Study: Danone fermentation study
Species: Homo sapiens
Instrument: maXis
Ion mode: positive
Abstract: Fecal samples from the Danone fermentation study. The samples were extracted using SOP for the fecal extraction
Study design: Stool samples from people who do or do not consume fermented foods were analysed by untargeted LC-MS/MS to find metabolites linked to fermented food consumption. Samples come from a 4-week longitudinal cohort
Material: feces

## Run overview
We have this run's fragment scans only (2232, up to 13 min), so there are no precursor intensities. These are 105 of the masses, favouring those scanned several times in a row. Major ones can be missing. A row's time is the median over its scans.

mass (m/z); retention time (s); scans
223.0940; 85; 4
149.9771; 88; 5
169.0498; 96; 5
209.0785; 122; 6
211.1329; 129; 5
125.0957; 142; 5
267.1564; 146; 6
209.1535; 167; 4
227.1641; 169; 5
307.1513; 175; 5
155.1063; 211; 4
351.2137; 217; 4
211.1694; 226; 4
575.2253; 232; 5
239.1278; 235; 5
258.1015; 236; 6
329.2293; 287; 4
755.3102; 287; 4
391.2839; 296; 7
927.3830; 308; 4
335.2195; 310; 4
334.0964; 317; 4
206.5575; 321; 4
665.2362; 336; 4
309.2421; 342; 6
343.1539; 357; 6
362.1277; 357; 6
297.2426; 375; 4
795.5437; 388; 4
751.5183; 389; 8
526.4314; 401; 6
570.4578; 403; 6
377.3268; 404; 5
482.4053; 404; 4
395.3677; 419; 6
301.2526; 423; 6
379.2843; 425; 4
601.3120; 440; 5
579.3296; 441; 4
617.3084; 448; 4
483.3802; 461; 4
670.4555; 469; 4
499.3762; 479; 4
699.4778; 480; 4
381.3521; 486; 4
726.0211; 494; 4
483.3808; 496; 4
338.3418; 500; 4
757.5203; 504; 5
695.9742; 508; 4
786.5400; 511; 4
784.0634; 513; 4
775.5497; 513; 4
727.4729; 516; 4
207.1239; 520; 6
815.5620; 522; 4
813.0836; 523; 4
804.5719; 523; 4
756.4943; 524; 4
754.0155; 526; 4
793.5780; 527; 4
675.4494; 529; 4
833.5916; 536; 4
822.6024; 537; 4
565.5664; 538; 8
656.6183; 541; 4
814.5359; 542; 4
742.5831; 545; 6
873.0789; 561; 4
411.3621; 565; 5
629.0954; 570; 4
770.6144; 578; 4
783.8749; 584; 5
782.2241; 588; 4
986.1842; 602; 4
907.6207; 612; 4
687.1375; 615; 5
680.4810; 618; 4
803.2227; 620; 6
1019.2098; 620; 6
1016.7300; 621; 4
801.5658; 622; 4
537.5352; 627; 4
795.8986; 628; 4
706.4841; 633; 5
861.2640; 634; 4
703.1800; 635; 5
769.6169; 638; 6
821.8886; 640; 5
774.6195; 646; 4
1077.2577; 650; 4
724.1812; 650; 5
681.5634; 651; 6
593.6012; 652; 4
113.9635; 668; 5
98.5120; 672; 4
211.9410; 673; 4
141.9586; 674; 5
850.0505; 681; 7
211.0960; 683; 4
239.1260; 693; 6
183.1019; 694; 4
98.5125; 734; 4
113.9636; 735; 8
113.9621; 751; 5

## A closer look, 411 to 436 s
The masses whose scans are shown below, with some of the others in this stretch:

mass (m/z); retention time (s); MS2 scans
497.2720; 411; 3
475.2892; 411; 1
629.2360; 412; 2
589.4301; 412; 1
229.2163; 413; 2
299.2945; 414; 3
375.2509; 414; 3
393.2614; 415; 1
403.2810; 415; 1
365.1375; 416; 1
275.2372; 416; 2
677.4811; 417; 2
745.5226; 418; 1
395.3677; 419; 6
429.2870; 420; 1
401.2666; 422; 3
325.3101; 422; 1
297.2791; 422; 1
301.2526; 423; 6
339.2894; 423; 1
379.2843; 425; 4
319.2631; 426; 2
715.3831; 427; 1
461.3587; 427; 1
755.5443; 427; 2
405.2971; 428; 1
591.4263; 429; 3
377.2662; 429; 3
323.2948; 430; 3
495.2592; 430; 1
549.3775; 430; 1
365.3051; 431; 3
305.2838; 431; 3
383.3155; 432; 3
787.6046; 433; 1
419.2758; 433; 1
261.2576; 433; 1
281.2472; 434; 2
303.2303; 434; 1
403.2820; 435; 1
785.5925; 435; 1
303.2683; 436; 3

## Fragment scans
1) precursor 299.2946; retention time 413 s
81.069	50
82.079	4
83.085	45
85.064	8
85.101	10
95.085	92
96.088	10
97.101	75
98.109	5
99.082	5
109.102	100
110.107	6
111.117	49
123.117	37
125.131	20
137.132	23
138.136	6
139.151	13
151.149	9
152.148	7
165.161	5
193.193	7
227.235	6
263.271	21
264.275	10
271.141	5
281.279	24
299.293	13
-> The ion is C19H39O2+.
Fragment ions:
  81.069 C6H9+
  83.085 C6H11+
  85.064 C5H9O+
  85.101 C6H13+
  95.085 C7H11+
  97.101 C7H13+
  109.102 C8H13+
  111.117 C8H15+
  123.117 C9H15+
  137.132 C10H17+
  151.149 C11H19+
  299.293 C19H39O2+ precursor

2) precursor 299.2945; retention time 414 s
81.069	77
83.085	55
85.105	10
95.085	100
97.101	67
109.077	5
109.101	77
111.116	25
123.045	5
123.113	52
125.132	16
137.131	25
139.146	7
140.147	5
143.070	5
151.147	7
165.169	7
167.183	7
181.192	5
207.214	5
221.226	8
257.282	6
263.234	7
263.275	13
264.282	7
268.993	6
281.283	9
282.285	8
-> The ion is C19H39O2+.
Fragment ions:
  81.069 C6H9+
  83.085 C6H11+
  95.085 C7H11+
  97.101 C7H13+
  109.101 C8H13+
  111.116 C8H15+
  125.132 C9H17+
  221.226 C16H29+
  281.283 C19H37O+

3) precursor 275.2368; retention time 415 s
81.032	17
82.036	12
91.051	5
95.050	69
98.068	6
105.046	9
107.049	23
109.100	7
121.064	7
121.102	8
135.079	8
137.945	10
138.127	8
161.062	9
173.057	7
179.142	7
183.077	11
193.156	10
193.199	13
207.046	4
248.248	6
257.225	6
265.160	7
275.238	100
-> The ion is C19H31O+.
Fragment ions:
  95.050 C6H7O+
  107.049 C7H7O+
  109.100 C8H13+
  121.064 C8H9O+
  121.102 C9H13+
  179.142 C12H19O+
  275.238 C19H31O+ precursor
Chance of each structure for C19H30O [M+H]+:
  1-ethoxy-4-(4-pentylcyclohexyl)benzene, CCCCCC1CCC(c2ccc(OCC)cc2)CC1: 0.17
  something else: 0.83

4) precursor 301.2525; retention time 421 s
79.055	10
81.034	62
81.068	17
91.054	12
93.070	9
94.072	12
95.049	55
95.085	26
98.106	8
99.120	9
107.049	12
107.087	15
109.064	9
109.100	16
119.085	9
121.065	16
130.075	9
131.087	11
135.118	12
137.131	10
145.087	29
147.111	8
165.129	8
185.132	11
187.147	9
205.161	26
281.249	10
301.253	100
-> Tentative composition C21H33O+. This scan alone may not settle the call.
Fragment ions:
  79.055 C6H7+
  81.034 C5H5O+
  91.054 C7H7+
  93.070 C7H9+
  95.049 C6H7O+
  95.085 C7H11+
  107.049 C7H7O+
  109.064 C7H9O+
  119.085 C9H11+
  121.065 C8H9O+
  185.132 C14H17+
  301.253 C21H33O+ precursor

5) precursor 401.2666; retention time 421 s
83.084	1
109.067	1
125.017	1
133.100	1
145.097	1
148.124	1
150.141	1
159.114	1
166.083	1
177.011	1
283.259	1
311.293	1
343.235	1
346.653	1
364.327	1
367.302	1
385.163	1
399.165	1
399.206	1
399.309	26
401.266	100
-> The ion is C23H38NaO4+. This ion alone may not settle the call.

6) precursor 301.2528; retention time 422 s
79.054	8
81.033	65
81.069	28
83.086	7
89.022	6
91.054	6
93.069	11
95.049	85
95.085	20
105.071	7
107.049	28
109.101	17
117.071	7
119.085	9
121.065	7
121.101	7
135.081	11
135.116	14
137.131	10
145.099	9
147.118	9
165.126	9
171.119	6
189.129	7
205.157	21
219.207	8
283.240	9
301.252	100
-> The ion is C21H33O+.
Fragment ions:
  79.054 C6H7+
  81.033 C5H5O+
  81.069 C6H9+
  83.086 C6H11+
  91.054 C7H7+
  93.069 C7H9+
  95.049 C6H7O+
  95.085 C7H11+
  105.071 C8H9+
  107.049 C7H7O+
  109.101 C8H13+
  117.071 C9H9+
  119.085 C9H11+
  121.065 C8H9O+
  121.101 C9H13+
  135.081 C9H11O+
  135.116 C10H15+
  147.118 C11H15+
  301.252 C21H33O+ precursor

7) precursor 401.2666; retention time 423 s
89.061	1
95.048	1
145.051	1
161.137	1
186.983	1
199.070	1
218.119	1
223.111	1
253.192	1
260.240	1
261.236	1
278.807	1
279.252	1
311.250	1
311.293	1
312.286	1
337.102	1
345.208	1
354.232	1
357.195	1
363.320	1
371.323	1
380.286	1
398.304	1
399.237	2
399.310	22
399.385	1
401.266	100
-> The ion is C23H38NaO4+. This ion alone may not settle the call.

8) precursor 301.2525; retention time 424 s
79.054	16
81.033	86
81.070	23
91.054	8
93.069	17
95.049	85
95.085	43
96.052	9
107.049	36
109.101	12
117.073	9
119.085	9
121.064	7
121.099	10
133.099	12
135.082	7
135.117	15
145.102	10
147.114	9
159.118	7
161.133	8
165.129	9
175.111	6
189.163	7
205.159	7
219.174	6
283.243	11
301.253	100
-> The ion is C21H33O+.
Fragment ions:
  79.054 C6H7+
  81.033 C5H5O+
  81.070 C6H9+
  91.054 C7H7+
  93.069 C7H9+
  95.049 C6H7O+
  95.085 C7H11+
  107.049 C7H7O+
  109.101 C8H13+
  119.085 C9H11+
  135.117 C10H15+
  161.133 C12H17+
  175.111 C12H15O+
  189.163 C14H21+
  205.159 C14H21O+
  219.174 C15H23O+
  283.243 C21H31+
  301.253 C21H33O+ precursor

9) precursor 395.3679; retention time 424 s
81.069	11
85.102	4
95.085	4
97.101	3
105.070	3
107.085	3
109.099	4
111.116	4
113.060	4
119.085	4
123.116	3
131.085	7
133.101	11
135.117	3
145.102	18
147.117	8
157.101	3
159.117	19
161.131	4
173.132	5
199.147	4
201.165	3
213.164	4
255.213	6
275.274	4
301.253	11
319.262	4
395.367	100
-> Tentative composition C29H47+.
Fragment ions:
  81.069 C6H9+
  85.102 C6H13+
  95.085 C7H11+
  97.101 C7H13+
  105.070 C8H9+
  107.085 C8H11+
  111.116 C8H15+
  119.085 C9H11+
  131.085 C10H11+
  133.101 C10H13+
  135.117 C10H15+
  145.102 C11H13+
  147.117 C11H15+
  157.101 C12H13+
  159.117 C12H15+
  173.132 C13H17+
  201.165 C15H21+
  213.164 C16H21+
  275.274 C20H35+
  395.367 C29H47+ precursor
Chance of each structure:
  Ikshusterol, CCC(CCC(C)C1CCC2C3C(O)C=C4CC(O)CCC4(C)C3CCC12C)C(C)C as [M+H-2H2O]+: 0.19
  Stigmast-4-ene-3,6-diol, CCC(CCC(C)C1CCC2C3CC(O)C4=CC(O)CCC4(C)C3CCC12C)C(C)C as [M+H-2H2O]+: 0.04
  CCC(CCC(C)C1CCC2C3C=CC4=CC=CCC4(C)C3CCC12C)C(C)C as [M+H]+: 0.04
  something else: 0.73

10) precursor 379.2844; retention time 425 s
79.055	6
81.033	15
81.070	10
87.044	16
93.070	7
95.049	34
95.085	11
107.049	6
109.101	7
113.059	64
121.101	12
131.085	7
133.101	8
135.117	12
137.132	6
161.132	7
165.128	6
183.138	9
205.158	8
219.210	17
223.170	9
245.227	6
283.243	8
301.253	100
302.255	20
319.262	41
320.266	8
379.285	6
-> The ion is C23H39O4+.
Fragment ions:
  79.055 C6H7+
  81.033 C5H5O+
  81.070 C6H9+
  87.044 C4H7O2+
  93.070 C7H9+
  95.049 C6H7O+
  95.085 C7H11+
  107.049 C7H7O+
  109.101 C8H13+
  113.059 C6H9O2+
  121.101 C9H13+
  131.085 C10H11+
  133.101 C10H13+
  135.117 C10H15+
  137.132 C10H17+
  161.132 C12H17+
  165.128 C11H17O+
  183.138 C11H19O2+
  205.158 C14H21O+
  219.210 C16H27+
  223.170 C14H23O2+
  245.227 C18H29+
  283.243 C21H31+
  301.253 C21H33O+
  319.262 C21H35O2+
  379.285 C23H39O4+ precursor

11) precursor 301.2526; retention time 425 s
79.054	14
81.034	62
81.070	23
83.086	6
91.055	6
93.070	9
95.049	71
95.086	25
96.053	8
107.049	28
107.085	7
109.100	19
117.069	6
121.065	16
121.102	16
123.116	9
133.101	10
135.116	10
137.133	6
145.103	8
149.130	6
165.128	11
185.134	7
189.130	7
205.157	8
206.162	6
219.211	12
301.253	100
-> The ion is C21H33O+.
Fragment ions:
  79.054 C6H7+
  81.034 C5H5O+
  81.070 C6H9+
  83.086 C6H11+
  91.055 C7H7+
  93.070 C7H9+
  95.049 C6H7O+
  95.086 C7H11+
  107.049 C7H7O+
  107.085 C8H11+
  121.065 C8H9O+
  121.102 C9H13+
  123.116 C9H15+
  133.101 C10H13+
  135.116 C10H15+
  137.133 C10H17+
  165.128 C11H17O+
  219.211 C16H27+
  301.253 C21H33O+ precursor

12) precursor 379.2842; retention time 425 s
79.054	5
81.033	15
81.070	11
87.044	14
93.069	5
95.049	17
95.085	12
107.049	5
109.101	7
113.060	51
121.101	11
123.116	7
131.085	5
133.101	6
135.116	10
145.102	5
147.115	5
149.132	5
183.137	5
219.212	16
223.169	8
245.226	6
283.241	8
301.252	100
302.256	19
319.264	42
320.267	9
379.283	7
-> Tentatively Persenone A, CCCCCC=CCC=CCCCCCC=CC(=O)CC(O)COC(C)=O or a related isomer (C23H38O4, [M+H]+).
Fragment ions:
  79.054 C6H7+
  81.033 C5H5O+
  81.070 C6H9+
  87.044 C4H7O2+
  93.069 C7H9+
  95.049 C6H7O+
  95.085 C7H11+
  107.049 C7H7O+
  109.101 C8H13+
  113.060 C6H9O2+
  121.101 C9H13+
  123.116 C9H15+
  131.085 C10H11+
  133.101 C10H13+
  135.116 C10H15+
  145.102 C11H13+
  149.132 C11H17+
  219.212 C16H27+
  223.169 C14H23O2+
  245.226 C18H29+
  283.241 C21H31+
  301.252 C21H33O+
  319.264 C21H35O2+
  379.283 C23H39O4+ precursor

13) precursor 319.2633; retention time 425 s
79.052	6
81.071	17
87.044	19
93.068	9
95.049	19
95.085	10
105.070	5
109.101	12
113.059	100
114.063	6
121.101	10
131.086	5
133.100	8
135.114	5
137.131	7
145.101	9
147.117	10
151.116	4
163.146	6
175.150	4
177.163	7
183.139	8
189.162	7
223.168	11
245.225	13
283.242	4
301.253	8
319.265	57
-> The ion is C21H35O2+.
Fragment ions:
  81.071 C6H9+
  87.044 C4H7O2+
  95.049 C6H7O+
  95.085 C7H11+
  105.070 C8H9+
  109.101 C8H13+
  113.059 C6H9O2+
  121.101 C9H13+
  131.086 C10H11+
  145.101 C11H13+
  147.117 C11H15+
  177.163 C13H21+
  283.242 C21H31+
  301.253 C21H33O+
  319.265 C21H35O2+ precursor

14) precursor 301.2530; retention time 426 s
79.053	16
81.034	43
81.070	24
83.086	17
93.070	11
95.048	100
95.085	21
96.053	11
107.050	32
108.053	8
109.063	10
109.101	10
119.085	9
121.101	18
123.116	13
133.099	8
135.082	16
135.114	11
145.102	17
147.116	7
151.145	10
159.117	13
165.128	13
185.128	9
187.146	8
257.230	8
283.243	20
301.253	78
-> The ion is C21H33O+.
Fragment ions:
  81.034 C5H5O+
  81.070 C6H9+
  83.086 C6H11+
  93.070 C7H9+
  95.048 C6H7O+
  95.085 C7H11+
  107.050 C7H7O+
  109.101 C8H13+
  119.085 C9H11+
  121.101 C9H13+
  123.116 C9H15+
  145.102 C11H13+
  159.117 C12H15+
  165.128 C11H17O+
  283.243 C21H31+
  301.253 C21H33O+ precursor

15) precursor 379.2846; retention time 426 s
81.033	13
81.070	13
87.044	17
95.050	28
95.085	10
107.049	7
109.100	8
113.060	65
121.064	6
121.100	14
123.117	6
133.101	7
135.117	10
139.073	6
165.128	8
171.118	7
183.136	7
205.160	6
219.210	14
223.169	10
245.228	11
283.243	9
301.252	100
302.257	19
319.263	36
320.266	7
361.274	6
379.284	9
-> The ion is C23H39O4+.
Fragment ions:
  81.033 C5H5O+
  81.070 C6H9+
  87.044 C4H7O2+
  95.050 C6H7O+
  95.085 C7H11+
  107.049 C7H7O+
  113.060 C6H9O2+
  121.064 C8H9O+
  123.117 C9H15+
  133.101 C10H13+
  135.117 C10H15+
  165.128 C11H17O+
  205.160 C14H21O+
  219.210 C16H27+
  223.169 C14H23O2+
  283.243 C21H31+
  301.252 C21H33O+
  319.263 C21H35O2+
  361.274 C23H37O3+
  379.284 C23H39O4+ precursor

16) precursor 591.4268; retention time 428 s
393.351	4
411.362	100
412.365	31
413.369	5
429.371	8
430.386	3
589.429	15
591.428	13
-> Ion C35H59O7+, likely [M+H]+ of C35H58O7; structure open.
Fragment ions:
  393.351 C29H45+
  411.362 C29H47O+
  429.371 C29H49O2+
  591.428 C35H59O7+ precursor
Chance of each structure for C35H58O7 [M+H]+:
  CCC(CCC(C)C1CCC2C3C(=O)C=C4CC(OC5OC(CO)C(O)C(O)C5O)CCC4(C)C3CCC12C)C(C)C: 0.47
  something else: 0.53

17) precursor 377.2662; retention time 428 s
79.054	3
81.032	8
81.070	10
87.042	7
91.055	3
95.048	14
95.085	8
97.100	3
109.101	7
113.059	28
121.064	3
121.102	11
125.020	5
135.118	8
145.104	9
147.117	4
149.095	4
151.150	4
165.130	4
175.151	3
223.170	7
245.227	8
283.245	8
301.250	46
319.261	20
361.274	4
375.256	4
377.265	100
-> Tentative composition C21H38NaO4+. This scan alone may not settle the call.
Fragment ions:
  79.054 C6H7+
  81.032 C3H6NaO+
  81.070 C6H9+
  91.055 C7H7+
  95.085 C7H11+
  109.101 C8H13+
  113.059 C6H9O2+
  121.102 C9H13+
  147.117 C11H15+
  223.170 C14H23O2+
  245.227 C18H29+
  301.250 C19H34NaO+
  319.261 C19H36NaO2+
  377.265 C21H38NaO4+ precursor

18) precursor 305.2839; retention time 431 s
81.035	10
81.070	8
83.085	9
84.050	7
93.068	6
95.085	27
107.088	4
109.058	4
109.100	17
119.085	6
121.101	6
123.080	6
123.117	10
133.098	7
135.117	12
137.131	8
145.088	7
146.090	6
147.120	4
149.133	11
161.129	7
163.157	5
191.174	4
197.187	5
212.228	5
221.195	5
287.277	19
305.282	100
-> The ion is C21H37O+.

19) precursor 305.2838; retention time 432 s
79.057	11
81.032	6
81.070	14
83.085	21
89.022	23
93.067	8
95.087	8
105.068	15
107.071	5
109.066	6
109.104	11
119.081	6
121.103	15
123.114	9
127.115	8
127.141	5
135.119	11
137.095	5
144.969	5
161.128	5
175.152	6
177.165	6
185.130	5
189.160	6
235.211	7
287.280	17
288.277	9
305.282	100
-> The ion is C21H37O+.

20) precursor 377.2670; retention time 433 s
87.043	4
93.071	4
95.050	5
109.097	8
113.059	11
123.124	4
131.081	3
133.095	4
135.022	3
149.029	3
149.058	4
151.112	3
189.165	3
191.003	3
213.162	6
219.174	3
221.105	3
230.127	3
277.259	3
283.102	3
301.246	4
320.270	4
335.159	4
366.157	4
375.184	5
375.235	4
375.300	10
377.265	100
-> Tentative composition C21H38NaO4+. This scan alone may not settle the call.

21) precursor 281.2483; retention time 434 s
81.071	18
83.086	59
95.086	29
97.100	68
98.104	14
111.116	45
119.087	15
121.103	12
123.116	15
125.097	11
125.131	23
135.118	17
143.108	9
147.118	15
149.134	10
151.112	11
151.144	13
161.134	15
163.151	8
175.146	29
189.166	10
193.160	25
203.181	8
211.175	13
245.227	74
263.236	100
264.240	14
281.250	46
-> The ion is C18H33O2+. This scan alone may not settle the call.
Fragment ions:
  83.086 C6H11+
  95.086 C7H11+
  97.100 C7H13+
  111.116 C8H15+
  119.087 C9H11+
  125.097 C8H13O+
  151.112 C10H15O+
  245.227 C18H29+
  263.236 C18H31O+
  281.250 C18H33O2+ precursor

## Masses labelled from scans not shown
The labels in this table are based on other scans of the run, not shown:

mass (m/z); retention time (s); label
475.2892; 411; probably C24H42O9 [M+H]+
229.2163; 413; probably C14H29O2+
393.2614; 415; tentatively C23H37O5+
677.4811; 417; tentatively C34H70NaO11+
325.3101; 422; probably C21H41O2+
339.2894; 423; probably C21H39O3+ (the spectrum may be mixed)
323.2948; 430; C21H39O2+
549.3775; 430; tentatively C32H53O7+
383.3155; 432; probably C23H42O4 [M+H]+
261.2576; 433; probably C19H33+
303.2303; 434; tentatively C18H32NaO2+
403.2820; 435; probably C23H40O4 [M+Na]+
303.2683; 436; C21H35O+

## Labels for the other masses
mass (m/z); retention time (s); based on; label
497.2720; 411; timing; probably [M+Na]+ of the molecule that gives 475.2892 (C24H42O9)
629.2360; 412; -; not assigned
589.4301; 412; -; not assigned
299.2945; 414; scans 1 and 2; C19H39O2+
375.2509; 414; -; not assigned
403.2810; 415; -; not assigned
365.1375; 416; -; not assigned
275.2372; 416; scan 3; C19H31O+
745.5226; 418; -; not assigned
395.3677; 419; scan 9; tentatively C29H47+
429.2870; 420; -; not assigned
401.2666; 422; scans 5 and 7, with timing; probably [M+Na]+ of the molecule that gives 379.2843 (tentatively Persenone A or an isomer)
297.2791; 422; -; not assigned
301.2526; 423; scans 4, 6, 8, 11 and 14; tentatively C21H33O+
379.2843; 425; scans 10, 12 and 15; tentatively Persenone A or an isomer, C23H38O4 [M+H]+
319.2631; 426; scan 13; C21H35O2+
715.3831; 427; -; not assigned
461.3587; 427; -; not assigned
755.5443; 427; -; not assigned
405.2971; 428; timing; probably [M+Na]+ of the molecule that gives 383.3155 (C23H42O4)
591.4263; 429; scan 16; probably C35H58O7 [M+H]+
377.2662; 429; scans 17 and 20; tentatively C21H38NaO4+
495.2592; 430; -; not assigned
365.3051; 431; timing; probably [M+H-H2O]+ of the molecule that gives 383.3155 (C23H42O4)
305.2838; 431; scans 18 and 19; probably C21H37O+
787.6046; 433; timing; probably [2M+Na]+ of the molecule that gives 383.3155 (C23H42O4)
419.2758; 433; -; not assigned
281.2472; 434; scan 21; probably C18H33O2+
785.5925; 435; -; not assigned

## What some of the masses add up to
- At 411 s, 2 masses probably come from one molecule, C24H42O9: 475.2892 [M+H]+ and 497.2720 [M+Na]+.
- At 425 s, 2 masses probably come from one molecule, tentatively Persenone A or an isomer (C23H38O4): 379.2843 [M+H]+ and 401.2666 [M+Na]+.
- At 432 s, 4 masses probably come from one molecule, C23H42O4: 383.3155 [M+H]+, 405.2971 [M+Na]+, 365.3051 [M+H-H2O]+ and 787.6046 [2M+Na]+.